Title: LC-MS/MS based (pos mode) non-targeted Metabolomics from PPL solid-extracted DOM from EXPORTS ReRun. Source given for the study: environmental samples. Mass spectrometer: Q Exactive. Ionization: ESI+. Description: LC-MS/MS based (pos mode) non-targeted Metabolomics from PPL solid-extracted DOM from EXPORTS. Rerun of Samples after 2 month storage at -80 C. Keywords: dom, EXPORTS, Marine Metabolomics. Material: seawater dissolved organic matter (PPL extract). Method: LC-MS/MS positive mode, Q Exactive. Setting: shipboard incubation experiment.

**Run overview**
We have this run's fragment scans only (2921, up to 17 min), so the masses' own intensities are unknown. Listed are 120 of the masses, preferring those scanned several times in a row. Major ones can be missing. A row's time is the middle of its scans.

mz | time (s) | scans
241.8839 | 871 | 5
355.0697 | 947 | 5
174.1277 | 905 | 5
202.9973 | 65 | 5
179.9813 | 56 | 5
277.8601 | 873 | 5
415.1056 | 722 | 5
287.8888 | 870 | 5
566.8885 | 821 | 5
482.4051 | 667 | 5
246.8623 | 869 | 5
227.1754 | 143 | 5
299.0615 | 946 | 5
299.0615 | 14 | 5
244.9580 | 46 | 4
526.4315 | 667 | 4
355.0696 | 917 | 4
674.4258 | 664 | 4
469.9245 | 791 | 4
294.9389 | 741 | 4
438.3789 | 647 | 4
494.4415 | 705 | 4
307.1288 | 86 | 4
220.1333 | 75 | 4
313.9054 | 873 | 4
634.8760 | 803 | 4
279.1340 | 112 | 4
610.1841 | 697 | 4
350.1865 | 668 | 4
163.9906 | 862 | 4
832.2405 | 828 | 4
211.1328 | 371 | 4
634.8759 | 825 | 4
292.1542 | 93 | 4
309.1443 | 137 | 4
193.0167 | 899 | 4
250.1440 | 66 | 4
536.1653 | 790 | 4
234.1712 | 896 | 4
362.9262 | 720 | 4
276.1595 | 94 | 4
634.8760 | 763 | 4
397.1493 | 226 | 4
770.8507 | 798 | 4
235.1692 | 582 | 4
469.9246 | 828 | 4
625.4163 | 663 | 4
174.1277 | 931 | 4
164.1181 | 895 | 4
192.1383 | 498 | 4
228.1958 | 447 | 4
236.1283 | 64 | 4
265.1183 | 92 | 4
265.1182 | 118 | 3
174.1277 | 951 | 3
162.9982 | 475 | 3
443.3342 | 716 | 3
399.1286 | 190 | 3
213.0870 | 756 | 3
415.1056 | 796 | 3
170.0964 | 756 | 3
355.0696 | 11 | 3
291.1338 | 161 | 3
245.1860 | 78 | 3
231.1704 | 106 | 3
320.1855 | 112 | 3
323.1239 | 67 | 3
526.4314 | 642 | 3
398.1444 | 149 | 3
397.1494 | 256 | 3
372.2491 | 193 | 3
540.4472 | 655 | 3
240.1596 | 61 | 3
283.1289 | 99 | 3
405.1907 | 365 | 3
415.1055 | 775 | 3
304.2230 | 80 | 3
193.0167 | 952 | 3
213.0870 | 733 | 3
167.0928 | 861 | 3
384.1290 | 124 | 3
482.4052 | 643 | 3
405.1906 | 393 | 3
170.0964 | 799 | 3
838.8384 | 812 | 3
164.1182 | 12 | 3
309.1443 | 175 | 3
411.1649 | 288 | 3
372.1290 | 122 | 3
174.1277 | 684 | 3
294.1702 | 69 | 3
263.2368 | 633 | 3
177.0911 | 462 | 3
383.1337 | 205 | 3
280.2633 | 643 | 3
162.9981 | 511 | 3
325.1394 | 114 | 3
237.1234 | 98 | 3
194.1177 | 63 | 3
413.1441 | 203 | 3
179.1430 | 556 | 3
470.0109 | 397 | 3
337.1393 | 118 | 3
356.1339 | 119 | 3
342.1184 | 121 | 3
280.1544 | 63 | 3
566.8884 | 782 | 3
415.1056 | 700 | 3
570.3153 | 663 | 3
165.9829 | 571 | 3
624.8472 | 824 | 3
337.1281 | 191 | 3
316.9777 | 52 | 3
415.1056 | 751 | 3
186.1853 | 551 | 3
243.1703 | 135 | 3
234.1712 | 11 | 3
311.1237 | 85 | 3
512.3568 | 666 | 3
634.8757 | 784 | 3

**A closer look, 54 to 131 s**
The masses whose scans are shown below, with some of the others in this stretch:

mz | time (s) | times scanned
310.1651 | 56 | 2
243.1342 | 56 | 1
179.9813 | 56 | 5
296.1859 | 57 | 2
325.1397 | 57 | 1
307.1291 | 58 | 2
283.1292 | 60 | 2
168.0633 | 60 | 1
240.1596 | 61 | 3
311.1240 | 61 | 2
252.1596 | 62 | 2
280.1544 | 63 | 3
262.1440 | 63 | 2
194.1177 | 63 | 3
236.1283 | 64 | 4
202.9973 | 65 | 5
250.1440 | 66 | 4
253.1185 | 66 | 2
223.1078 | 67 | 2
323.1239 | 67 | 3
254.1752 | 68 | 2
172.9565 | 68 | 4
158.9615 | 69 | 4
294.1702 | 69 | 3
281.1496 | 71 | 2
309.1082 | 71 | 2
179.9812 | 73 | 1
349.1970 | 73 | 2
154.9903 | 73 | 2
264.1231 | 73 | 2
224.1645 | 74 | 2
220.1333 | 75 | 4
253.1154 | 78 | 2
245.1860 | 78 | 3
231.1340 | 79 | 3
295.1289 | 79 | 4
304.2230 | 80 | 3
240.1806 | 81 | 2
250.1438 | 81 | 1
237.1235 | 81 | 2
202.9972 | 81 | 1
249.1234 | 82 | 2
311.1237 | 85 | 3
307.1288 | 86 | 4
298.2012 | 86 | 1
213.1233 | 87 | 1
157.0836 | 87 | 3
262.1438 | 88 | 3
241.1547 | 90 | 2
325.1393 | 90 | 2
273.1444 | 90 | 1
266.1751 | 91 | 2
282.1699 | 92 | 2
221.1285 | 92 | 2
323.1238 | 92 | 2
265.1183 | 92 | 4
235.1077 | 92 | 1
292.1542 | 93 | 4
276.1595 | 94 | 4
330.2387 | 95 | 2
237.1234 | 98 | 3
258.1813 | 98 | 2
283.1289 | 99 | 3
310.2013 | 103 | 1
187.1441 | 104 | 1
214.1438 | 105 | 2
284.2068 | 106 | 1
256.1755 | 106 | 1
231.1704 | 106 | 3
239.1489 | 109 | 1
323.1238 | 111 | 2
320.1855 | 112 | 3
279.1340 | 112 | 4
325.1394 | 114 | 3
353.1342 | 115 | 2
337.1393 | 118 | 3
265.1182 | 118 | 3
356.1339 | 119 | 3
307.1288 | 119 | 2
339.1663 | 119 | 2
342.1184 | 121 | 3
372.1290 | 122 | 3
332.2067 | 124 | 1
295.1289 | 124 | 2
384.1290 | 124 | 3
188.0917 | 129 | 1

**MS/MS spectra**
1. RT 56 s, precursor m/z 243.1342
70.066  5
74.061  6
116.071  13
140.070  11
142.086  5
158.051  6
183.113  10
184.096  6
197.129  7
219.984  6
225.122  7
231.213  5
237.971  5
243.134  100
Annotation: Fragment formulas: 197.129 C10H17N2O2+, 183.113 C9H15N2O2+, 140.070 C7H10NO2+, 116.071 C5H10NO2+, 74.061 C3H8NO+, 70.066 C4H8N+. The ion is C11H19N2O4+. Likely class: Carboxylic acids and derivatives.

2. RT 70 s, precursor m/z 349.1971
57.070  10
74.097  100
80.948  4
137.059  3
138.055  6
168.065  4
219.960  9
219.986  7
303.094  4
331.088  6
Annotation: Candidate ion formulas, none certain: C15H29N2O7+ 0.08. Fragments with one fitting formula: 74.097 C4H12N+.

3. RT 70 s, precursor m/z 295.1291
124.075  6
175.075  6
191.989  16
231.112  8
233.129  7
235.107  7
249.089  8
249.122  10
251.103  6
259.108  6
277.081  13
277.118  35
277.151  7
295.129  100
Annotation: The ion is C14H19N2O5+. A better scan would help confirm this.

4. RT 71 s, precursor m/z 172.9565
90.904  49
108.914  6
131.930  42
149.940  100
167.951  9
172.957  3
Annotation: Reads as inorganic or metal-containing ion.

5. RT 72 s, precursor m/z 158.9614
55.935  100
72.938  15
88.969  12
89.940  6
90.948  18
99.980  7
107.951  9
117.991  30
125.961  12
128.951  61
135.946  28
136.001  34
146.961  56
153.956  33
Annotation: Reads as salt cluster ion.

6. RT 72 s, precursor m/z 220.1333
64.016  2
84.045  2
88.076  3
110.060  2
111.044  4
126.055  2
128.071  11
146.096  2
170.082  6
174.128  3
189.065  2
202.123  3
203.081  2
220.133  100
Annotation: Fragment formulas: 202.123 C13H16NO+, 174.128 C12H16N+, 128.071 C6H10NO2+, 111.044 C6H7O2+, 88.076 C4H10NO+, 84.045 C4H6NO+. Ion C13H18NO2+, likely [M+H]+ of C13H17NO2; structure open.

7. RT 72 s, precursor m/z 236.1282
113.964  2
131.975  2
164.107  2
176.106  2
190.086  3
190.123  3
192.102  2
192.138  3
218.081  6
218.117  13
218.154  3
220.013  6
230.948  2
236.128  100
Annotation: Assigned product ions: 218.117 C13H16NO2+, 192.138 C12H18NO+, 192.102 C11H14NO2+, 190.123 C12H16NO+, 190.086 C11H12NO2+, 164.107 C10H14NO+. The ion is C13H18NO3+.

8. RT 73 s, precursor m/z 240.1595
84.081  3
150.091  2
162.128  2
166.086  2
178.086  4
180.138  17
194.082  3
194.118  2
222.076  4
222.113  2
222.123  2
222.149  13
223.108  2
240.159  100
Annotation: Assigned product ions: 222.149 C13H20NO2+, 180.138 C11H18NO+, 178.086 C10H12NO2+, 84.081 C5H10N+. Ion C13H22NO3+, likely [M+H]+ of C13H21NO3; structure open.

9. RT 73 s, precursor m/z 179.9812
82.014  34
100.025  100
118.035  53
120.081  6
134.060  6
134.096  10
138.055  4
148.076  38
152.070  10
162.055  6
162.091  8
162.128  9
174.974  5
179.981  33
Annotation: Mass differences fit SO3 to 100.025.

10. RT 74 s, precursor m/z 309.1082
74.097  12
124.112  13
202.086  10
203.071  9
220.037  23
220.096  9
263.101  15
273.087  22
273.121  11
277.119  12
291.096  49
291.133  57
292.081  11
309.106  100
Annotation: Fragments with one fitting formula: 124.112 C8H14N+, 74.097 C4H12N+.

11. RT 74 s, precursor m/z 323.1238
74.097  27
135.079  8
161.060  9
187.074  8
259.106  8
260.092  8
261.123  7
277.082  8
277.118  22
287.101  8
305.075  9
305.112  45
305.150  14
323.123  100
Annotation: Assigned ions: 277.082 C13H13N2O5+, 261.123 C14H17N2O3+, 260.092 C14H14NO4+, 161.060 C10H9O2+, 74.097 C4H12N+. The ion is C15H19N2O6+.

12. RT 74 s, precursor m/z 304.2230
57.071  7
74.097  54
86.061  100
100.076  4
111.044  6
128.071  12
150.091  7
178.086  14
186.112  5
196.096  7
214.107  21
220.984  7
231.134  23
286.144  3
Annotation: Best ion formula, uncertain: C14H30N3O4+. This ion alone may not settle the call.

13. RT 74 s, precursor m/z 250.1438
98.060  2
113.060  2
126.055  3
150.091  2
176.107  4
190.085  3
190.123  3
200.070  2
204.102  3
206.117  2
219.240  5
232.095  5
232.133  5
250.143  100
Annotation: Fragment formulas: 232.133 C14H18NO2+, 206.117 C12H16NO2+, 204.102 C12H14NO2+, 190.123 C12H16NO+, 176.107 C11H14NO+, 126.055 C6H8NO2+. The ion is C14H20NO3+.

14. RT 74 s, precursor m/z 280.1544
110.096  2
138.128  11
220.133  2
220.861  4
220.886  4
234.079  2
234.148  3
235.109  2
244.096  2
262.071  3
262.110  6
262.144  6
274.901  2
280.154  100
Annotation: Fragment formulas: 262.144 C15H20NO3+, 220.133 C13H18NO2+, 138.128 C9H16N+, 110.096 C7H12N+. Best ion formula, uncertain: C15H22NO4+.

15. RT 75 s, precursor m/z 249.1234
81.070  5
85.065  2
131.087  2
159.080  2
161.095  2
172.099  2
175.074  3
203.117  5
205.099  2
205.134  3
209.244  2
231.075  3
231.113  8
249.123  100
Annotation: Fragments: 231.113 C13H15N2O2+, 205.134 C12H17N2O+, 203.117 C12H15N2O+, 81.070 C6H9+. Best ion formula, uncertain: C13H17N2O3+.

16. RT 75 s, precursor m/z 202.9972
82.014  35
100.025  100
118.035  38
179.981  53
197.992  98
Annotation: Likely magnesium adduct ion: MgC4H7N2O4S+.

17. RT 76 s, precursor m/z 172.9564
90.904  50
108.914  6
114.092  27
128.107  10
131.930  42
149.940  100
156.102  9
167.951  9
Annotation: Reads as inorganic or metal-containing ion.

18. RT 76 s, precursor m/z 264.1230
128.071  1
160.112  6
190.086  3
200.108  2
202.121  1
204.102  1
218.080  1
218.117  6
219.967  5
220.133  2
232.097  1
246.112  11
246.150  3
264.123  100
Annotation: Assigned ions: 246.112 C14H16NO3+, 190.086 C11H12NO2+, 160.112 C11H14N+. Ion C14H18NO4+, likely [M+H]+ of C14H17NO4; structure open.

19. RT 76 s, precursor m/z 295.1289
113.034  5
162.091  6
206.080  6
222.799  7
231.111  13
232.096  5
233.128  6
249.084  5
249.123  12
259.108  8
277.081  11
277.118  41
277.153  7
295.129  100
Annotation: Assigned product ions: 259.108 C14H15N2O3+, 113.034 C4H5N2O2+. Ion C14H19N2O5+, likely [M+H]+ of C14H18N2O5; structure open.

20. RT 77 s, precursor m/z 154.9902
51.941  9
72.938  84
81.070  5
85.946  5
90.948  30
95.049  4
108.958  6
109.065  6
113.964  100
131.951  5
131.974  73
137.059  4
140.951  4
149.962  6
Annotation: Reads as inorganic or metal-containing ion.

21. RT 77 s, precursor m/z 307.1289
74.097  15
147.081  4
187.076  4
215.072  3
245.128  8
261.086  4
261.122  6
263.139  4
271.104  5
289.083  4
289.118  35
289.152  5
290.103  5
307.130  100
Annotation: Fragment formulas: 290.103 C15H16NO5+, 263.139 C14H19N2O3+, 187.076 C12H11O2+, 147.081 C10H11O+, 74.097 C4H12N+. Best ion formula, uncertain: C15H19N2O5+.

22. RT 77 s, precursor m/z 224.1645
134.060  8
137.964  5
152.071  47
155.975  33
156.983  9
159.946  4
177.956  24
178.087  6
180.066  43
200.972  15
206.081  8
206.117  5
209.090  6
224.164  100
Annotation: Best ion formula, uncertain: C13H22NO2+.

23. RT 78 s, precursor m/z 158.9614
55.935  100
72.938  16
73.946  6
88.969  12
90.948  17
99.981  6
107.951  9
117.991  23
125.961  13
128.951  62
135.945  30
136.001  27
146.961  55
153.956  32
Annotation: Reads as salt cluster ion.

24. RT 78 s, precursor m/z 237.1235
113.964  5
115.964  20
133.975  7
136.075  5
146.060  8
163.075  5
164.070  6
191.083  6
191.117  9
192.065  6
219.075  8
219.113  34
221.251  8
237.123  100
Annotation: Fragment formulas: 219.113 C12H15N2O2+, 191.083 C10H11N2O2+, 164.070 C9H10NO2+, 146.060 C9H8NO+, 136.075 C8H10NO+. Best ion formula, uncertain: C12H17N2O3+.

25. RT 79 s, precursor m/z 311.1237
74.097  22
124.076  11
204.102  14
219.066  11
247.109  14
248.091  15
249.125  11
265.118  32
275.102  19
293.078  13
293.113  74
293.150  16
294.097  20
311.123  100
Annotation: Assigned ions: 294.097 C14H16NO6+, 265.118 C13H17N2O4+, 247.109 C13H15N2O3+, 204.102 C12H14NO2+, 124.076 C7H10NO+, 74.097 C4H12N+. Ion C14H19N2O6+, likely [M+H]+ of C14H18N2O6; structure open.

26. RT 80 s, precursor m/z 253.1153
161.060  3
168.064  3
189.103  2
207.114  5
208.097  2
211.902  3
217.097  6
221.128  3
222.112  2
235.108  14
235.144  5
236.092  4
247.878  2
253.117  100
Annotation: The ion is C10H18N2NaO4+. This ion alone may not settle the call.

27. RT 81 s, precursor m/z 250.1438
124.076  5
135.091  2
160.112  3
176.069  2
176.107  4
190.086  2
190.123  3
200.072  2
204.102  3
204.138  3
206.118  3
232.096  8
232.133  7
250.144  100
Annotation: Assigned ions: 206.118 C12H16NO2+, 204.102 C12H14NO2+, 190.123 C12H16NO+, 176.107 C11H14NO+, 160.112 C11H14N+, 124.076 C7H10NO+. The ion is C14H20NO3+.

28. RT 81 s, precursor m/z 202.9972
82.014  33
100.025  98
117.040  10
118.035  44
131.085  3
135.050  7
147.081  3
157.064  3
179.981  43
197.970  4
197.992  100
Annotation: Likely magnesium adduct ion: MgC4H7N2O4S+.

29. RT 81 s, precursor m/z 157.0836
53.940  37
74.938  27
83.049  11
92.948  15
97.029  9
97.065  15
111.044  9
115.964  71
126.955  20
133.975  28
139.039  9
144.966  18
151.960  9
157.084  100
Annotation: Fragments with one fitting formula: 111.044 C6H7O2+, 97.029 C5H5O2+, 83.049 C5H7O+.

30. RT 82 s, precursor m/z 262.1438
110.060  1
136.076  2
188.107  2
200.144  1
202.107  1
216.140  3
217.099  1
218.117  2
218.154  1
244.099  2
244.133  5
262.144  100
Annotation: Fragment formulas: 244.133 C15H18NO2+, 216.140 C14H18NO+. Tentatively CC1=C2C3OC(=O)C(C)C3CCC2(C)C=CC1=NO (C15H19NO3, [M+H]+).
Candidates for C15H19NO3 [M+H]+, with the chance of each: 0.63 CC1=C2C3OC(=O)C(C)C3CCC2(C)C=CC1=NO | 0.05 CC1=CC(=NO)C2=C(C)CCC3C(C)C(=O)OC3C12 | 0.04 CC1=C2C3OC(=O)C(C)C3CCC2(C)C=CC(=O)N1 | 0.04 CC1=C2CC34OC3(C)CC3NC34C(C)CC2OC1=O | 0.24 something else

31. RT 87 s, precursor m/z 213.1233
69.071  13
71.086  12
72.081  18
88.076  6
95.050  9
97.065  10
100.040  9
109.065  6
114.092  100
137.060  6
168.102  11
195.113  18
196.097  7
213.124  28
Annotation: Peaks explained: 195.113 C10H15N2O2+, 114.092 C6H12NO+, 72.081 C4H10N+. The ion is C10H17N2O3+.

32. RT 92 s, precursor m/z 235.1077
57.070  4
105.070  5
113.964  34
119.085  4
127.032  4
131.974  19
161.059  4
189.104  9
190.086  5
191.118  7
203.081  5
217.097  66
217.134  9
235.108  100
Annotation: Assigned ions: 217.097 C12H13N2O2+, 191.118 C11H15N2O+, 189.104 C11H13N2O+, 105.070 C8H9+. The ion is C12H15N2O3+.

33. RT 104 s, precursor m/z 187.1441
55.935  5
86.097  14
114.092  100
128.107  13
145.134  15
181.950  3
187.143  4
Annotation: Assigned ions: 145.134 C7H17N2O+, 114.092 C6H12NO+, 86.097 C5H12N+. Ion C9H19N2O2+, likely [M+H]+ of C9H18N2O2; structure open. Likely class: Carboxylic acids and derivatives.
Candidates for C9H18N2O2 [M+H]+, with the chance of each: 0.07 N-(4-acetamidobutyl)propanamide, CCC(=O)NCCCCNC(C)=O (in silico) | 0.07 N-(5-acetamidopentyl)acetamide, CC(=O)NCCCCCNC(C)=O | 0.86 something else

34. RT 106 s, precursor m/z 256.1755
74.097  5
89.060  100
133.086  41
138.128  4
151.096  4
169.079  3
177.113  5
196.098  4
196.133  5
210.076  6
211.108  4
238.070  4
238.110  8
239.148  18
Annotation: Assigned ions: 177.113 C8H17O4+, 133.086 C6H13O3+, 89.060 C4H9O2+. Likely pentaethylene glycol, OCCOCCOCCOCCOCCO (C10H22O6, [M+NH4]+). Likely class: Organooxygen compounds.
Candidates for C10H22O6 [M+NH4]+, with the chance of each: 0.88 pentaethylene glycol, OCCOCCOCCOCCOCCO | 0.12 something else

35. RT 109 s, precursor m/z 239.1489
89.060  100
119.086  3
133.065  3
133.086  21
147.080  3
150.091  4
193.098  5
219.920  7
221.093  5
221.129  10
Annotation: Elutes with scan 34, and together they fit one molecule, C10H22O6, as [M+NH4]+ there and [M+H]+ here. That would make the ion C10H23O6+.
Candidates for C10H22O6 [M+H]+, with the chance of each: 0.43 pentaethylene glycol, OCCOCCOCCOCCOCCO | 0.57 something else

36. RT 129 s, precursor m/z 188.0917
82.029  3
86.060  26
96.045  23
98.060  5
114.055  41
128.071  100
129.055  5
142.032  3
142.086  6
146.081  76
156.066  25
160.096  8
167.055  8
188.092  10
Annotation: Assigned ions: 146.081 C6H12NO3+, 128.071 C6H10NO2+, 114.055 C5H8NO2+. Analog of Oxaceprol (CC(=O)N1CC(O)CC1C(=O)O); mass difference +14.0157, +CH2. Ion C8H14NO4+, neutral C8H13NO4. The scaffold is a hypothesis.

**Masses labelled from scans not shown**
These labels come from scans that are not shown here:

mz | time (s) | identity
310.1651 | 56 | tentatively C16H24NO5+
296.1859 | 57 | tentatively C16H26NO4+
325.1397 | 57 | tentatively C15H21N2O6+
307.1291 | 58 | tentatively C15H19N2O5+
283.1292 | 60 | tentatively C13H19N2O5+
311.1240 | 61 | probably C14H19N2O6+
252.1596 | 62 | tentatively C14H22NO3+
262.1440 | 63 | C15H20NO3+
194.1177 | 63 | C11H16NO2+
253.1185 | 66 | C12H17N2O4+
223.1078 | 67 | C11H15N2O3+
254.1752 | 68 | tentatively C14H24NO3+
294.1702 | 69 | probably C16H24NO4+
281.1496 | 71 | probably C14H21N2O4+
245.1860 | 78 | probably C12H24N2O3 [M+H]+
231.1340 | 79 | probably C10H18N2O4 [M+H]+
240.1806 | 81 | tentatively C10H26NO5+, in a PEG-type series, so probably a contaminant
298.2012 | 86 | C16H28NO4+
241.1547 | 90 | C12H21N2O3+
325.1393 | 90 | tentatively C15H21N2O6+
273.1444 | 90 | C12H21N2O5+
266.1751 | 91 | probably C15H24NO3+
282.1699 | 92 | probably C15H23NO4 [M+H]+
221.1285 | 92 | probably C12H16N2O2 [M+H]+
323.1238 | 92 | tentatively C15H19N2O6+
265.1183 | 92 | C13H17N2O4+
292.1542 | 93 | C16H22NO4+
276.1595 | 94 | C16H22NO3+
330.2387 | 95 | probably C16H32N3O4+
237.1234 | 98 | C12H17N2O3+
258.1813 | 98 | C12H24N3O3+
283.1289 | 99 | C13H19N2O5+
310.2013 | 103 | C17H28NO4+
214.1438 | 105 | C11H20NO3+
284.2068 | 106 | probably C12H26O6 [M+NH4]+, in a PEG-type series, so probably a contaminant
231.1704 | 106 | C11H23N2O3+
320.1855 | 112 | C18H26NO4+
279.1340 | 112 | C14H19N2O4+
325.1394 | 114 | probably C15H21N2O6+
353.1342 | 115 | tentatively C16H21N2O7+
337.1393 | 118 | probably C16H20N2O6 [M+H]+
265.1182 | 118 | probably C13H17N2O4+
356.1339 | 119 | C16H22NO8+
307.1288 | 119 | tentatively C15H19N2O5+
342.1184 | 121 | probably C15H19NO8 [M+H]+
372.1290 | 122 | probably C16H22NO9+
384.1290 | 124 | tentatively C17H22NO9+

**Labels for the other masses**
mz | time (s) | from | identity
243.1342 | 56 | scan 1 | C11H19N2O4+
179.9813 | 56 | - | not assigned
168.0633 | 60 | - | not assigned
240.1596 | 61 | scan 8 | probably C13H21NO3 [M+H]+
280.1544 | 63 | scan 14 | tentatively C15H22NO4+
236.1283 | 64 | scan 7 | probably C13H18NO3+
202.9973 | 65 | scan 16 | probably a magnesium adduct ion
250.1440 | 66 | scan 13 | C14H20NO3+
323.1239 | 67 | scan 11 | probably C15H19N2O6+
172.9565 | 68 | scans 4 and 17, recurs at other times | probably an inorganic or metal-containing ion (perhaps background, or a peak's tail)
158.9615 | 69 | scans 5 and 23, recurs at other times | probably a salt cluster ion (perhaps background, or a peak's tail)
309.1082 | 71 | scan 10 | not assigned
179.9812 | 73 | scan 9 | not assigned
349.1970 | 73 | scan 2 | not assigned
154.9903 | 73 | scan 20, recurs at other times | probably an inorganic or metal-containing ion (perhaps background, or a peak's tail)
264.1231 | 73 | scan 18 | probably C14H17NO4 [M+H]+
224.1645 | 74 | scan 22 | tentatively C13H22NO2+
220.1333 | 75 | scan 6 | probably C13H17NO2 [M+H]+
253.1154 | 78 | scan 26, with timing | probably [M+Na]+ of the molecule that gives 231.1340 (C10H18N2O4)
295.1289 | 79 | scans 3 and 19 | probably C14H18N2O5 [M+H]+
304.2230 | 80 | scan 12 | tentatively C14H30N3O4+
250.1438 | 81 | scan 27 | probably C14H20NO3+
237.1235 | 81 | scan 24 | tentatively C12H17N2O3+
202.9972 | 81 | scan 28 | probably a magnesium adduct ion
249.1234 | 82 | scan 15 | tentatively C13H17N2O3+
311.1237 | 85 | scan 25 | probably C14H18N2O6 [M+H]+
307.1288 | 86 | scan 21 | tentatively C15H19N2O5+
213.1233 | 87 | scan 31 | C10H17N2O3+
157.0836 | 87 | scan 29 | not assigned
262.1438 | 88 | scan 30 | tentatively CC1=C2C3OC(=O)C(C)C3CCC2(C)C=CC1=NO, C15H19NO3 [M+H]+
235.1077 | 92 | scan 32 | C12H15N2O3+
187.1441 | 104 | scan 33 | probably C9H18N2O2 [M+H]+
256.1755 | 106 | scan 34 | likely pentaethylene glycol, C10H22O6 [M+NH4]+, usually a lab contaminant
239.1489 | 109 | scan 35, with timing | probably [M+H]+ of the molecule that gives 256.1755 (likely pentaethylene glycol), usually a lab contaminant
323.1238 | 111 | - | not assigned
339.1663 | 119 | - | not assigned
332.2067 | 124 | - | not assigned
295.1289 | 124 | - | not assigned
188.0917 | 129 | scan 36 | C8H14NO4+

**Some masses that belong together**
- At 79 s, 2 masses probably come from one molecule, C10H18N2O4: 231.1340 [M+H]+ and 253.1154 [M+Na]+.
- At 106 s, 2 masses probably come from one molecule, likely pentaethylene glycol (C10H22O6), usually a lab contaminant: 256.1755 [M+NH4]+ and 239.1489 [M+H]+.